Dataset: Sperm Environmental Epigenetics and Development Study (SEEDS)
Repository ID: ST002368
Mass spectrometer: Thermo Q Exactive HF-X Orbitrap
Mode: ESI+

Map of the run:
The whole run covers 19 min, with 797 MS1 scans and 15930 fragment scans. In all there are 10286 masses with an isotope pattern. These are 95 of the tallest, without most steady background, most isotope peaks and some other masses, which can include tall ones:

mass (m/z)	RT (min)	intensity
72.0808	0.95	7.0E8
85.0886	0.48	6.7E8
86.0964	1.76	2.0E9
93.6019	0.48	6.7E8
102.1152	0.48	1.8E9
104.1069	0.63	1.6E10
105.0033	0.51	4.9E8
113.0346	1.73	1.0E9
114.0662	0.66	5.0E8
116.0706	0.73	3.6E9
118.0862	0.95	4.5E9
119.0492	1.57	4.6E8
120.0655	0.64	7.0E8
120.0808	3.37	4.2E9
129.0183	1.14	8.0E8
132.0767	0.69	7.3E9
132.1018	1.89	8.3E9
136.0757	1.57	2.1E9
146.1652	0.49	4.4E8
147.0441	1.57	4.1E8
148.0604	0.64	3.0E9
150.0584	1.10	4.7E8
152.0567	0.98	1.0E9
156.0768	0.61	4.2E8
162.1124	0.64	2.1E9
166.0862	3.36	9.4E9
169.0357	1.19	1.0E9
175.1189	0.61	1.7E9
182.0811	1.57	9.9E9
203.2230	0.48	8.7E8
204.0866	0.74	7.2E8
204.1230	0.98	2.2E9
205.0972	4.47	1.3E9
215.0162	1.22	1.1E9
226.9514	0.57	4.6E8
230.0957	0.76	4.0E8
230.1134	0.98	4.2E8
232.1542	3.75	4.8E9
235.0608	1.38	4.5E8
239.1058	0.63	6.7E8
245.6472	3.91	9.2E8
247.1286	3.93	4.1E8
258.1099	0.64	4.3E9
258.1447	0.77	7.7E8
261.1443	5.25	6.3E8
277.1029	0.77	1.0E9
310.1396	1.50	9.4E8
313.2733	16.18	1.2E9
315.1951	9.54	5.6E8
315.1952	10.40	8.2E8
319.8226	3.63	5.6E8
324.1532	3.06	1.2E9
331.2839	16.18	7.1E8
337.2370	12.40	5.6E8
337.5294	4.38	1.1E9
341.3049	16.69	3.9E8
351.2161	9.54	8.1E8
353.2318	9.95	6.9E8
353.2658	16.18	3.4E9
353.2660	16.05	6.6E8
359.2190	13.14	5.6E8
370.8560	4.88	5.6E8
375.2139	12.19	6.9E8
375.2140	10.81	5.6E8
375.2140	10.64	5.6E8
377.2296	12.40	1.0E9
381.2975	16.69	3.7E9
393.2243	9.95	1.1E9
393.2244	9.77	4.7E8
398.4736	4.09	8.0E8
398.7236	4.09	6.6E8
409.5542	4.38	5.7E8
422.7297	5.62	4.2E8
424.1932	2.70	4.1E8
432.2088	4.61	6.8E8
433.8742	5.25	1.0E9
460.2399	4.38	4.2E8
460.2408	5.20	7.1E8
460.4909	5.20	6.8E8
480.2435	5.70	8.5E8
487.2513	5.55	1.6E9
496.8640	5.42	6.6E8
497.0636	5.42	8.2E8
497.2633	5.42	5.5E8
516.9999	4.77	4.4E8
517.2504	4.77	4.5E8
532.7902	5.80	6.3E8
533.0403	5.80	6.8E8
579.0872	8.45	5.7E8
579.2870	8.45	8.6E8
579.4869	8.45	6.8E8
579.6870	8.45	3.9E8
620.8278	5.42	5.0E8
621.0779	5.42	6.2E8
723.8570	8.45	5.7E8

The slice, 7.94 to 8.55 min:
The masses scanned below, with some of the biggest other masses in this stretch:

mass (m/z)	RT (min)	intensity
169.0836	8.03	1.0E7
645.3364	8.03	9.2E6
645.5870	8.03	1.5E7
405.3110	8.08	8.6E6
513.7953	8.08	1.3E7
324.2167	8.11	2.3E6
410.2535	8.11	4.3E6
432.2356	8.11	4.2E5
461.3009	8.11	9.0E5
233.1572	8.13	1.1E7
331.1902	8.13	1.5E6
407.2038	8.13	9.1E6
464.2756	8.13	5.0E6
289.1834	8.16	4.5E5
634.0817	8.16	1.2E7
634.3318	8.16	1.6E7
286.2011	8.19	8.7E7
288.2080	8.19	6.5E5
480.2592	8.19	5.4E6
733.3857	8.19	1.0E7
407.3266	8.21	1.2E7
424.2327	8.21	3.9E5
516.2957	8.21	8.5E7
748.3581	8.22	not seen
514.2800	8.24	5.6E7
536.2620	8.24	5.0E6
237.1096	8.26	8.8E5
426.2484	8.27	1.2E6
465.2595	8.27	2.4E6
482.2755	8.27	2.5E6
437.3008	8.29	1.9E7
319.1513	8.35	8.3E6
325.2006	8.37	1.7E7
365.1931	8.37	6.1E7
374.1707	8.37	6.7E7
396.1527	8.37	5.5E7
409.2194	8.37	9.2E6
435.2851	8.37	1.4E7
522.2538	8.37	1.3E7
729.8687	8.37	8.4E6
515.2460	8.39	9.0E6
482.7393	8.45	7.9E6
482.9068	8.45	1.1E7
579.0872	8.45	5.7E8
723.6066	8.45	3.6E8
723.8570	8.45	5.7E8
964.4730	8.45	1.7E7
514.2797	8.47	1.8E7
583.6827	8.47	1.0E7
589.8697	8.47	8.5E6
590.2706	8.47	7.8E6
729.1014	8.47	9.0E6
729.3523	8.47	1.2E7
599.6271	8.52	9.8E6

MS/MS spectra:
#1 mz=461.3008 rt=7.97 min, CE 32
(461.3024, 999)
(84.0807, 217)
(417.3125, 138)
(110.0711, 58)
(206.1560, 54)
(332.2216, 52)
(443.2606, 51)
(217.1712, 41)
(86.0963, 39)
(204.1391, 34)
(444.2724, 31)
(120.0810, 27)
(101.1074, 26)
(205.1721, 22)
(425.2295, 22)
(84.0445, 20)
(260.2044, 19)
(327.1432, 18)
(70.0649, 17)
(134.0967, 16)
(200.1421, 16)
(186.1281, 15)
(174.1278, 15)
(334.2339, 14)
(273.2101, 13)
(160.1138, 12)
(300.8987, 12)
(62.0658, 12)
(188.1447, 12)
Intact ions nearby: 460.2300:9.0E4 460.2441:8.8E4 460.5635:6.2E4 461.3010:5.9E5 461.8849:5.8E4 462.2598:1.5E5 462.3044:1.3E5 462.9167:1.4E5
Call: Tentative composition C26H41N2O5+. A better scan would help confirm this.
Peak assignments: 70.0649: C4H8N+; 84.0445: C4H6NO+; 84.0807: C5H10N+; 86.0963: C5H12N+; 101.1074: C5H13N2+; 120.0810: C8H10N+; 134.0967: C9H12N+; 174.1278: C12H16N+; 186.1281: C13H16N+; 204.1391: C13H18NO+; 332.2216: C20H30NO3+; 417.3125: C25H41N2O3+ (loss of CO2); 461.3024: precursor

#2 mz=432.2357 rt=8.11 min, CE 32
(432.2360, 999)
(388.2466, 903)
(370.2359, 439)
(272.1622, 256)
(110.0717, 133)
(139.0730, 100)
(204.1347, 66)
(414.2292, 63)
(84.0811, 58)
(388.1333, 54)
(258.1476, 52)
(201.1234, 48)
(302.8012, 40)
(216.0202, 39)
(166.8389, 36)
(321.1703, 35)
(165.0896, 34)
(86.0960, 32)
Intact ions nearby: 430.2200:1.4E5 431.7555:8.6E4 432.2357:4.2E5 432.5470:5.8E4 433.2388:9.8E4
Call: Likely formula C22H35NO6 ([M+Na]+, ion C22H35NNaO6+).
Peak assignments: 84.0811: C5H10N+; 139.0730: C6H12NaO2+; 258.1476: C14H21NNaO2+; 272.1622: C15H23NNaO2+; 370.2359: C21H33NNaO3+ (loss of CH2O3); 388.2466: C21H35NNaO4+ (loss of CO2); 432.2360: precursor

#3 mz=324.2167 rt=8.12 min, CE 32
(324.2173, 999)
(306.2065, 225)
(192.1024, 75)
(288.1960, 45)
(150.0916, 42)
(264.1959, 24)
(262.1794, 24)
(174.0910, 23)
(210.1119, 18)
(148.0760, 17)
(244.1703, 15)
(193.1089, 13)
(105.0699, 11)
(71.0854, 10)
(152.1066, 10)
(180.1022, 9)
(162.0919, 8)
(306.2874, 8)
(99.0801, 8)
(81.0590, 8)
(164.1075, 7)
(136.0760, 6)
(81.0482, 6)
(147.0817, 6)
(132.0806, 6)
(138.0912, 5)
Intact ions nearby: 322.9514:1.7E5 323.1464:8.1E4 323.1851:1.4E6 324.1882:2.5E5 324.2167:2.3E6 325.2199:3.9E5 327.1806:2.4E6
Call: The ion is C18H30NO4+.
Peak assignments: 71.0854: C5H11+; 105.0699: C8H9+; 148.0760: C9H10NO+; 150.0916: C9H12NO+; 152.1066: C9H14NO+; 174.0910: C11H12NO+; 192.1024: C11H14NO2+; 210.1119: C11H16NO3+; 244.1703: C16H22NO+; 262.1794: C16H24NO2+ (loss of C2H6O2); 264.1959: C16H26NO2+ (loss of C2H4O2); 288.1960: C18H26NO2+ (loss of 2 H2O); 306.2065: C18H28NO3+ (loss of H2O); 324.2173: precursor

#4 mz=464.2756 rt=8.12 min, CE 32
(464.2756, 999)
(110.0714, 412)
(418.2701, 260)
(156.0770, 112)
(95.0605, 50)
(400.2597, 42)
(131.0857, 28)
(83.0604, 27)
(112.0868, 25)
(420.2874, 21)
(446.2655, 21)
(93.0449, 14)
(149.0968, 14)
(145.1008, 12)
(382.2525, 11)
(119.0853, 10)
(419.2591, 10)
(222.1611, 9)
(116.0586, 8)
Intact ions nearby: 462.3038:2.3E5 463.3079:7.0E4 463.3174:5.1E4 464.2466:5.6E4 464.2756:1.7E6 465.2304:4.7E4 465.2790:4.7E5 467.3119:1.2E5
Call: Likely formula C24H37N3O6 ([M+H]+, ion C24H38N3O6+). Likely class: Carboxylic acids and derivatives.
Peak assignments: 83.0604: C4H7N2+; 95.0605: C5H7N2+; 110.0714: C5H8N3+; 112.0868: C5H10N3+; 131.0857: C10H11+; 156.0770: C6H10N3O2+; 400.2597: C23H34N3O3+ (loss of CH2O2 + H2O); 418.2701: C23H36N3O4+ (loss of CH2O2); 420.2874: C23H38N3O4+ (loss of CO2); 446.2655: C24H36N3O5+ (loss of H2O); 464.2756: precursor

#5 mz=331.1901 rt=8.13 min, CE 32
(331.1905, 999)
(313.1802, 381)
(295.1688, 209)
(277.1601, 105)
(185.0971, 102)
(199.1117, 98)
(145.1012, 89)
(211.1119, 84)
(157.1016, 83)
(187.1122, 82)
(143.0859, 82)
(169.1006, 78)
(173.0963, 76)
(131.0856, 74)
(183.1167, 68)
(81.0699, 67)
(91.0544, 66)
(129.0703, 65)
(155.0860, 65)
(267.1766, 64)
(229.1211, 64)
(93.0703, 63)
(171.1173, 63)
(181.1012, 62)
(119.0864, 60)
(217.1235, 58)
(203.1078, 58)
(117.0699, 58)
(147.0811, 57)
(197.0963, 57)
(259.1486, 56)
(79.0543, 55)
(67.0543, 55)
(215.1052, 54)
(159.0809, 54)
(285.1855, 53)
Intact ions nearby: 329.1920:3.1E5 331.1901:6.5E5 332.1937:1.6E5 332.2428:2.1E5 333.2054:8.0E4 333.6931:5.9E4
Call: Level 3: related to the [M+H-H2O]+ ion of prostaglandin J2, CCCCCC(O)C=CC1=C(C=CCCCCC(=O)O)CCC1=O, with +O -H2 (+13.9793 Da). That gives C20H27O4+. Suggests CH2 oxidized to a carbonyl. The formula is firmer than the structure.
Peak assignments: 67.0543: C5H7+; 79.0543: C6H7+; 81.0699: C6H9+; 91.0544: C7H7+; 93.0703: C7H9+; 117.0699: C9H9+; 119.0864: C9H11+; 129.0703: C10H9+; 131.0856: C10H11+; 143.0859: C11H11+; 145.1012: C11H13+; 147.0811: C10H11O+; 155.0860: C12H11+; 157.1016: C12H13+; 159.0809: C11H11O+; 169.1006: C13H13+; 171.1173: C13H15+; 173.0963: C12H13O+; 183.1167: C14H15+; 185.0971: C13H13O+; 187.1122: C13H15O+; 197.0963: C14H13O+; 211.1119: C15H15O+; 285.1855: C19H25O2+ (loss of CH2O2); 295.1688: C20H23O2+ (loss of 2 H2O); 313.1802: C20H25O3+ (loss of H2O); 331.1905: precursor

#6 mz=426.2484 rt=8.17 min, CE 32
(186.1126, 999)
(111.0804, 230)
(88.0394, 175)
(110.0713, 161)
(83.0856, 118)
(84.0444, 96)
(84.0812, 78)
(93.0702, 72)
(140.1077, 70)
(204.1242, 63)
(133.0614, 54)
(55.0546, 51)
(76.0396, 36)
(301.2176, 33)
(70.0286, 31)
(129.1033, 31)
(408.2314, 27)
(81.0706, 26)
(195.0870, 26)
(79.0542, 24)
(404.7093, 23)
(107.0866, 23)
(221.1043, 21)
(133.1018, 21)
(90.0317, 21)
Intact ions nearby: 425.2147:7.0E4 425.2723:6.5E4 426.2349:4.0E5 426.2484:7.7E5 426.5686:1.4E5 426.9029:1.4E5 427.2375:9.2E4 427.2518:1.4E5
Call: The ion is C22H36NO7+. A better scan would help confirm this.
Peak assignments: 55.0546: C4H7+; 83.0856: C6H11+; 84.0444: C4H6NO+; 84.0812: C5H10N+; 88.0394: C3H6NO2+; 93.0702: C7H9+; 111.0804: C7H11O+; 140.1077: C8H14NO+; 186.1126: C9H16NO3+

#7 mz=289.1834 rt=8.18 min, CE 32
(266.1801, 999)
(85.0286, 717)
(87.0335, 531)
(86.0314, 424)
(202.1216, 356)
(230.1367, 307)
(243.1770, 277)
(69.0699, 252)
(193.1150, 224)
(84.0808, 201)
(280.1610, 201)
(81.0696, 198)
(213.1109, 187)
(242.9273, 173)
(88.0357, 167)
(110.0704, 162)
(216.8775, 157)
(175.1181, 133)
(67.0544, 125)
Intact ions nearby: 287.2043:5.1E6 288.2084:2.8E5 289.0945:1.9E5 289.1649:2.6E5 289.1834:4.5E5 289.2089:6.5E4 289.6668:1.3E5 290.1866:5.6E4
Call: Fragments with one fitting formula: 85.0286 C4H5O2+, 84.0808 C5H10N+, 81.0696 C6H9+, 69.0699 C5H9+, 67.0544 C5H7+. Often a marker: 84.0808 (lysine or pipecolate immonium); isomers are possible. The spectrum may be mixed.

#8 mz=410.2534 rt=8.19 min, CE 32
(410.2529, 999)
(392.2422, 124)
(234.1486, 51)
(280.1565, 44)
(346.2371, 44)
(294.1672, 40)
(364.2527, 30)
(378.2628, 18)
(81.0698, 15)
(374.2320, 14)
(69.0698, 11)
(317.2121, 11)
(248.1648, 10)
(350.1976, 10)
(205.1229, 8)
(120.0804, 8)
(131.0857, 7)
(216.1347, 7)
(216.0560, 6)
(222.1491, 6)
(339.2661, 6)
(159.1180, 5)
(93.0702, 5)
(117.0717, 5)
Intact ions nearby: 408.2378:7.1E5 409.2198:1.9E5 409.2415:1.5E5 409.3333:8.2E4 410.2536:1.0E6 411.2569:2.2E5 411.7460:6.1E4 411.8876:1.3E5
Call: Elutes with scan 2, and the two masses fit one molecule, C22H35NO6, as [M+Na]+ there and [M+H]+ here. The ion is then C22H36NO6+.
Peak assignments: 69.0698: C5H9+; 81.0698: C6H9+; 93.0702: C7H9+; 120.0804: C8H10N+; 131.0857: C10H11+; 205.1229: C13H17O2+; 222.1491: C13H20NO2+; 234.1486: C14H20NO2+; 248.1648: C15H22NO2+; 317.2121: C20H29O3+ (loss of C2H7NO3); 346.2371: C21H32NO3+ (loss of CH2O2 + H2O); 350.1976: C19H28NO5+ (loss of C3H8O); 374.2320: C22H32NO4+ (loss of 2 H2O); 392.2422: C22H34NO5+ (loss of H2O); 410.2529: precursor

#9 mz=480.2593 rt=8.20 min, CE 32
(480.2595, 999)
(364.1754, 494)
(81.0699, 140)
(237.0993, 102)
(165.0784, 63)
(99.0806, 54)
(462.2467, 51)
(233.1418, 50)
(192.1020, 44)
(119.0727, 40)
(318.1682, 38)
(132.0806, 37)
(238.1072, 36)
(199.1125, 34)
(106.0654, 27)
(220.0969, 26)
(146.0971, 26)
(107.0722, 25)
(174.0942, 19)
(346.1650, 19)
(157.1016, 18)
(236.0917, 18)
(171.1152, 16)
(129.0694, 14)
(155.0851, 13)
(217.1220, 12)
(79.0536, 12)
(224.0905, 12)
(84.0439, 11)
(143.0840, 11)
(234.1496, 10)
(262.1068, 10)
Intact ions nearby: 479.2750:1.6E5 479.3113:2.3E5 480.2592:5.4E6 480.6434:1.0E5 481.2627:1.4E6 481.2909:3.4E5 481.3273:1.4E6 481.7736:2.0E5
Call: Tentative composition C25H38NO8+. A better scan would help confirm this.
Peak assignments: 81.0699: C6H9+; 99.0806: C6H11O+; 106.0654: C7H8N+; 132.0806: C9H10N+; 146.0971: C10H12N+; 165.0784: C9H11NO2+•; 192.1020: C11H14NO2+; 199.1125: C14H15O+; 220.0969: C12H14NO3+; 233.1418: C14H19NO2+•; 237.0993: C12H15NO4+•; 238.1072: C12H16NO4+; 364.1754: C19H26NO6+; 480.2595: precursor

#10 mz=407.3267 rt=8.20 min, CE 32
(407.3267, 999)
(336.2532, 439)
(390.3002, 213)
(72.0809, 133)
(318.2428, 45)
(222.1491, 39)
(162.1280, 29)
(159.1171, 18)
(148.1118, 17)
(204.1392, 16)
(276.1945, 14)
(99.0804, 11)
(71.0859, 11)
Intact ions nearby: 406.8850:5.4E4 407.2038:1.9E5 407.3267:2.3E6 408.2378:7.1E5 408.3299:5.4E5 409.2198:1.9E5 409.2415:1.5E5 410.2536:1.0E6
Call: The ion is C24H43N2O3+.
Peak assignments: 72.0809: C4H10N+; 159.1171: C12H15+; 162.1280: C11H16N+; 222.1491: C13H20NO2+; 318.2428: C20H32NO2+ (loss of C4H11NO); 336.2532: C20H34NO3+ (loss of C4H9N); 390.3002: C24H40NO3+ (loss of NH3); 407.3267: precursor

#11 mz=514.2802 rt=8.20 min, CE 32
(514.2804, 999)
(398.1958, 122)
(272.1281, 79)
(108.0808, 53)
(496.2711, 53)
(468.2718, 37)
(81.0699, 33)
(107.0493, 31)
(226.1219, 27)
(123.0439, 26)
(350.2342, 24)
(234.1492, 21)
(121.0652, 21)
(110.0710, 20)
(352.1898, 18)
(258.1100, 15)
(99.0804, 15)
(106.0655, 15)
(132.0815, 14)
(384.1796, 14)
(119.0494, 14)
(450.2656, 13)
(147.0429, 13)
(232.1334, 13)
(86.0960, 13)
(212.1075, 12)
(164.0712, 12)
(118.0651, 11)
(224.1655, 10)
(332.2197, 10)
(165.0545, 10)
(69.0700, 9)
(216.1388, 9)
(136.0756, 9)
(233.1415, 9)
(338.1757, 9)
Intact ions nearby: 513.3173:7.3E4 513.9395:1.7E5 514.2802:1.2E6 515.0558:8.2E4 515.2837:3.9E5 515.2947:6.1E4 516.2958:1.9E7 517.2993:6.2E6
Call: Tentative composition C29H40NO7+.
Peak assignments: 69.0700: C5H9+; 81.0699: C6H9+; 86.0960: C5H12N+; 99.0804: C6H11O+; 106.0655: C7H8N+; 107.0493: C7H7O+; 108.0808: C7H10N+; 118.0651: C8H8N+; 119.0494: C8H7O+; 121.0652: C8H9O+; 123.0439: C7H7O2+; 132.0815: C9H10N+; 136.0756: C8H10NO+; 164.0712: C9H10NO2+; 165.0545: C9H9O3+; 212.1075: C14H14NO+; 216.1388: C14H18NO+; 224.1655: C13H22NO2+; 226.1219: C15H16NO+; 232.1334: C14H18NO2+; 234.1492: C14H20NO2+; 258.1100: C12H18O6+•; 272.1281: C16H18NO3+; 338.1757: C21H24NO3+; 352.1898: C22H26NO3+; 384.1796: C22H26NO5+; 398.1958: C23H28NO5+; 450.2656: C28H36NO4+ (loss of CH2O2 + H2O); 496.2711: C29H38NO6+ (loss of H2O); 514.2804: precursor

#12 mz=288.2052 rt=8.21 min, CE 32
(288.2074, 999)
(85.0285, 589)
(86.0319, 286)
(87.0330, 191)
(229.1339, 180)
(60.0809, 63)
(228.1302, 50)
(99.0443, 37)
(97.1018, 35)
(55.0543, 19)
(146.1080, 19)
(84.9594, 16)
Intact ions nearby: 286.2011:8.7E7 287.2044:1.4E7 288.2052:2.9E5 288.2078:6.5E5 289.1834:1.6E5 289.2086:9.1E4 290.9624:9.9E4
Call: Fragments with one fitting formula: 97.1018 C7H13+, 85.0285 C4H5O2+, 60.0809 C3H10N+. Often a marker: 85.0285 (the acylcarnitine marker); isomers are possible.

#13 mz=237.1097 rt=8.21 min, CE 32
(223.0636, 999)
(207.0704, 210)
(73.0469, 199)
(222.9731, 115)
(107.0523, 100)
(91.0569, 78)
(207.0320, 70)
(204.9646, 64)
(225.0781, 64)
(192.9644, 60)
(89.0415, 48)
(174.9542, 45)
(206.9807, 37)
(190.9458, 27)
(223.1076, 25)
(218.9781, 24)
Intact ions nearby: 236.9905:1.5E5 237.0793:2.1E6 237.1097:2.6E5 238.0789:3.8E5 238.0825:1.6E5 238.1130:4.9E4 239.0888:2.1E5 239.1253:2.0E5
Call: Likely siloxane background ion. The spectrum may be mixed.

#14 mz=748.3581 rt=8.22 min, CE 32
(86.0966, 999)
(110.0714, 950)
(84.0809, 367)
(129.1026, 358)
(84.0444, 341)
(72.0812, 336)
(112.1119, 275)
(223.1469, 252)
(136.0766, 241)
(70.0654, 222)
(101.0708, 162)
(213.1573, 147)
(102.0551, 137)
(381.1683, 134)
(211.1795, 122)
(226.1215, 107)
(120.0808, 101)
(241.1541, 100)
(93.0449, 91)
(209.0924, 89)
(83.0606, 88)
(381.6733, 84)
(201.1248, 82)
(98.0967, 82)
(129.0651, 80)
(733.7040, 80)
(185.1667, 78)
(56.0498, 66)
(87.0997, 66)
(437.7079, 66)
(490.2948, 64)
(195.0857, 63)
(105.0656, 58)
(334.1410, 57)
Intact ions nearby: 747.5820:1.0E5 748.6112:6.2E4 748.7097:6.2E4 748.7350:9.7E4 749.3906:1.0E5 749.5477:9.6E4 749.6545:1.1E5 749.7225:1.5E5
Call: Fragments with one fitting formula: 129.1026 C6H13N2O+, 120.0808 C8H10N+, 112.1119 C7H14N+, 110.0714 C5H8N3+, 105.0656 C3H9N2O2+, 102.0551 C4H8NO2+, 101.0708 C4H9N2O+, 98.0967 C6H12N+, 93.0449 C5H5N2+, 86.0966 C5H12N+, 84.0809 C5H10N+, 84.0444 C4H6NO+, 83.0606 C4H7N2+, 72.0812 C4H10N+, 70.0654 C4H8N+, 56.0498 C3H6N+. Often a marker: 110.0714 (histidine immonium), 86.0966 (leucine or isoleucine immonium), 84.0809 (lysine or pipecolate immonium); isomers are possible.

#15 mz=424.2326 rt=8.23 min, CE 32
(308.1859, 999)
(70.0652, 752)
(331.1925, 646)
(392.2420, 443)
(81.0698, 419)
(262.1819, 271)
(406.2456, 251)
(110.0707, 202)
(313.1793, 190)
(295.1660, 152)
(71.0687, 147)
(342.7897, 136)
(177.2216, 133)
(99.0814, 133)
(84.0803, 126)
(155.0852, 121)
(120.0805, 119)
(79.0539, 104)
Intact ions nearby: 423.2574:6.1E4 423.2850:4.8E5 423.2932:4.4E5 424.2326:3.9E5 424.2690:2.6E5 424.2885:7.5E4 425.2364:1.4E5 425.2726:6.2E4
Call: Fragments with one fitting formula: 155.0852 C12H11+, 120.0805 C8H10N+, 84.0803 C5H10N+, 81.0698 C6H9+, 79.0539 C6H7+, 70.0652 C4H8N+. Often a marker: 70.0652 (proline immonium); isomers are possible. The spectrum may be mixed.

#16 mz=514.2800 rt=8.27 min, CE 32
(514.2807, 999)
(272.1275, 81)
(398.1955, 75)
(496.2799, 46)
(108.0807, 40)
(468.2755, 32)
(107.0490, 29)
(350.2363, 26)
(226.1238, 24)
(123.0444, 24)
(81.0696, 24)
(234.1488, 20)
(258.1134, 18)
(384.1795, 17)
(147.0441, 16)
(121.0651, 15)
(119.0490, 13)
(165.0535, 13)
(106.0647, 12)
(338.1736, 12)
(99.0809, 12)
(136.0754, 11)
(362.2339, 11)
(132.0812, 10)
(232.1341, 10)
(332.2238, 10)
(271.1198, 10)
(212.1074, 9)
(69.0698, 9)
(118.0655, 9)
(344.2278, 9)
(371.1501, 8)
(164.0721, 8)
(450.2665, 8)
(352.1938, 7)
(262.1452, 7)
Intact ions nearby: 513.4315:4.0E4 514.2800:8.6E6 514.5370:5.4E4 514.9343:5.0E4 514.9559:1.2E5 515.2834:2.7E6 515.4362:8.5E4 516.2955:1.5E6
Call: Tentative composition C29H40NO7+.
Peak assignments: 69.0698: C5H9+; 81.0696: C6H9+; 99.0809: C6H11O+; 106.0647: C7H8N+; 107.0490: C7H7O+; 108.0807: C7H10N+; 118.0655: C8H8N+; 119.0490: C8H7O+; 121.0651: C8H9O+; 123.0444: C7H7O2+; 132.0812: C9H10N+; 136.0754: C8H10NO+; 147.0441: C9H7O2+; 212.1074: C14H14NO+; 232.1341: C14H18NO2+; 234.1488: C14H20NO2+; 258.1134: C15H16NO3+; 271.1198: C16H17NO3+•; 272.1275: C16H18NO3+; 338.1736: C18H26O6+•; 362.2339: C21H32NO4+; 371.1501: C21H23O6+; 384.1795: C22H26NO5+; 398.1955: C23H28NO5+; 468.2755: C28H38NO5+ (loss of CH2O2); 514.2807: precursor

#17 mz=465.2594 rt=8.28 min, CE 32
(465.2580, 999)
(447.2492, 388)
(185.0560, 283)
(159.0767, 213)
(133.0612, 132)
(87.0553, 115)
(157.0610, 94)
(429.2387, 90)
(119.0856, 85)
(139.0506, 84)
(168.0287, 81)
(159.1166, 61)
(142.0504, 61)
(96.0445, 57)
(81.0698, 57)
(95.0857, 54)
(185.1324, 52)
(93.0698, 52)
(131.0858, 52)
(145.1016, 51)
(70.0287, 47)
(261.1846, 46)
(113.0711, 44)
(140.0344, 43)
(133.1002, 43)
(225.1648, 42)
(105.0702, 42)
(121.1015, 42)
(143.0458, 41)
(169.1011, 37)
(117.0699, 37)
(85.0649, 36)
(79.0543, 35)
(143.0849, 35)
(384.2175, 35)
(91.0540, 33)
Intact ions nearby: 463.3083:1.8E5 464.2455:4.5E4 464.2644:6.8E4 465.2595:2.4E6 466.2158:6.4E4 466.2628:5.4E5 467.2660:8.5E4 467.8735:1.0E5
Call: Tentative composition C24H37N2O7+.
Peak assignments: 70.0287: C3H4NO+; 79.0543: C6H7+; 81.0698: C6H9+; 85.0649: C5H9O+; 87.0553: C3H7N2O+; 91.0540: C7H7+; 93.0698: C7H9+; 95.0857: C7H11+; 96.0445: C5H6NO+; 105.0702: C8H9+; 113.0711: C5H9N2O+; 117.0699: C9H9+; 119.0856: C9H11+; 121.1015: C9H13+; 131.0858: C10H11+; 133.0612: C4H9N2O3+; 139.0506: C6H7N2O2+; 140.0344: C6H6NO3+; 142.0504: C6H8NO3+; 143.0458: C5H7N2O3+; 143.0849: C11H11+; 145.1016: C11H13+; 157.0610: C6H9N2O3+; 159.0767: C6H11N2O3+; 159.1166: C12H15+; 168.0287: C7H6NO4+; 169.1011: C13H13+; 185.0560: C7H9N2O4+; 185.1324: C14H17+; 225.1648: C17H21+; 261.1846: C17H25O2+; 384.2175: C23H30NO4+; 429.2387: C24H33N2O5+ (loss of 2 H2O); 447.2492: C24H35N2O6+ (loss of H2O); 465.2580: precursor

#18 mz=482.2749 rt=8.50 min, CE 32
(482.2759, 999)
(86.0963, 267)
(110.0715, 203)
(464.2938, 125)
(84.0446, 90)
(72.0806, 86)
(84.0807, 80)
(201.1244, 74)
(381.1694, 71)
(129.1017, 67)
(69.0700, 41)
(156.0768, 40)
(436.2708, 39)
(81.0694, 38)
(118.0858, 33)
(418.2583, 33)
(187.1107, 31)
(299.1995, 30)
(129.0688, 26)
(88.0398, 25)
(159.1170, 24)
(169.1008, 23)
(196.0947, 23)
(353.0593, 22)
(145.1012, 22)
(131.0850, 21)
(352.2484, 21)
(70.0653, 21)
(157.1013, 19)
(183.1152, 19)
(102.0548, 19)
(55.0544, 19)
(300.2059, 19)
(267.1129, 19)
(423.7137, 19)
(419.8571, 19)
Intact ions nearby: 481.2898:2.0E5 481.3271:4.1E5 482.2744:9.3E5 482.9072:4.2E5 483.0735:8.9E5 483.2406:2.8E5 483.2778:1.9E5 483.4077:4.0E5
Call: Tentative composition C25H40NO8+. A better scan would help confirm this. The spectrum may be mixed.
Peak assignments: 55.0544: C4H7+; 69.0700: C5H9+; 70.0653: C4H8N+; 72.0806: C4H10N+; 81.0694: C6H9+; 84.0446: C4H6NO+; 84.0807: C5H10N+; 86.0963: C5H12N+; 88.0398: C3H6NO2+; 102.0548: C4H8NO2+; 118.0858: C5H12NO2+; 131.0850: C10H11+; 145.1012: C11H13+; 157.1013: C12H13+; 159.1170: C12H15+; 169.1008: C13H13+; 352.2484: C20H34NO4+; 418.2583: C24H36NO5+ (loss of CH2O2 + H2O); 436.2708: C24H38NO6+ (loss of CH2O2); 482.2759: precursor

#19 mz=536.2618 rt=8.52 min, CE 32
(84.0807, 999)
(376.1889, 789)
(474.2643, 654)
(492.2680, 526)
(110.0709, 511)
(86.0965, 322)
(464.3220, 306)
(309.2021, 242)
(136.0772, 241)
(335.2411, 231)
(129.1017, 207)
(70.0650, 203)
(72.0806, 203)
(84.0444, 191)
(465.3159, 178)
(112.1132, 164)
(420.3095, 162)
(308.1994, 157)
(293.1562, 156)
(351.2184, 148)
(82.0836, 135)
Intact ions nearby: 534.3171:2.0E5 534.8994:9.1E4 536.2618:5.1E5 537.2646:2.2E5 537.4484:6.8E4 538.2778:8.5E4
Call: Tentative composition C29H39NNaO7+. Another ion of the same compound would help confirm this.
Peak assignments: 70.0650: C4H8N+; 72.0806: C4H10N+; 84.0444: C4H6NO+; 84.0807: C5H10N+; 86.0965: C5H12N+; 308.1994: C19H27NNaO+; 376.1889: C22H27NNaO3+

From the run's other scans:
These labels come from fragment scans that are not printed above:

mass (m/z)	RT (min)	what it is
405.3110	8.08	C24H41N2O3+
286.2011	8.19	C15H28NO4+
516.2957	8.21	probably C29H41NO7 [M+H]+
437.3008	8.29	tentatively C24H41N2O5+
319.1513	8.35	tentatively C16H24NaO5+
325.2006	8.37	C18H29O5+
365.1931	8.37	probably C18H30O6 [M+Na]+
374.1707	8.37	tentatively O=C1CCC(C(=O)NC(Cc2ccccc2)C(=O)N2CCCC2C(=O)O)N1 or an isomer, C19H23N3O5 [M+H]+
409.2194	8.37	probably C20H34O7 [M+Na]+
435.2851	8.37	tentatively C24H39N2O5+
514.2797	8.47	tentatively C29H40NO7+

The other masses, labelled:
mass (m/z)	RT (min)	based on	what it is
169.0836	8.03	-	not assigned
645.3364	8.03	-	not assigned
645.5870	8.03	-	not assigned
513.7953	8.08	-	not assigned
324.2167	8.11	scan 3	C18H30NO4+
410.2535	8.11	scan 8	probably C22H35NO6 [M+H]+
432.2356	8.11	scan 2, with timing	probably [M+Na]+ of the molecule that gives 410.2535 (C22H35NO6)
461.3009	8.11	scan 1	tentatively C26H41N2O5+
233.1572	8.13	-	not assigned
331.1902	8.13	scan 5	C20H27O4+
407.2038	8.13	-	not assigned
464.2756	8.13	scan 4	probably C24H37N3O6 [M+H]+
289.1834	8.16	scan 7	not assigned
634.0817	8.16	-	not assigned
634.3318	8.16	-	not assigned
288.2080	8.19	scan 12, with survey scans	probably an isotope peak of 286.2011
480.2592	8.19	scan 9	tentatively C25H38NO8+
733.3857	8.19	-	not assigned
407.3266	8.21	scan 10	C24H43N2O3+
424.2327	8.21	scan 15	not assigned
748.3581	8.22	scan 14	not assigned
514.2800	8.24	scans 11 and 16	tentatively C29H40NO7+
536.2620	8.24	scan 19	tentatively C29H39NNaO7+
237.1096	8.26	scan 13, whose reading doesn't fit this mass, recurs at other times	not assigned (perhaps background, or a peak's tail)
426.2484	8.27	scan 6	probably C22H36NO7+
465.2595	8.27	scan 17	tentatively C24H37N2O7+
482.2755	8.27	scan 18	tentatively C25H40NO8+ (the spectrum may be mixed)
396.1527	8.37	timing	probably [M+Na]+ of the molecule that gives 374.1707 (C19H23N3O5)
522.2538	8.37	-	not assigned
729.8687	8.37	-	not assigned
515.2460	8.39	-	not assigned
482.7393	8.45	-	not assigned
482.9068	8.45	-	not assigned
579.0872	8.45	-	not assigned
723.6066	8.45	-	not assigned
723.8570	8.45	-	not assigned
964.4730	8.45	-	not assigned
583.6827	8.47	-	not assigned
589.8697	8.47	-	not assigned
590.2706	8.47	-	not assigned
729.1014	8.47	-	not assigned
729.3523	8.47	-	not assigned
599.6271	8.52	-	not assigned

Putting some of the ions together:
- At 8.11 min, 2 masses probably come from one molecule, C22H35NO6: 410.2535 [M+H]+ and 432.2356 [M+Na]+.
- At 8.37 min, 2 masses probably come from one molecule, tentatively O=C1CCC(C(=O)NC(Cc2ccccc2)C(=O)N2CCCC2C(=O)O)N1 or an isomer (C19H23N3O5): 374.1707 [M+H]+ and 396.1527 [M+Na]+.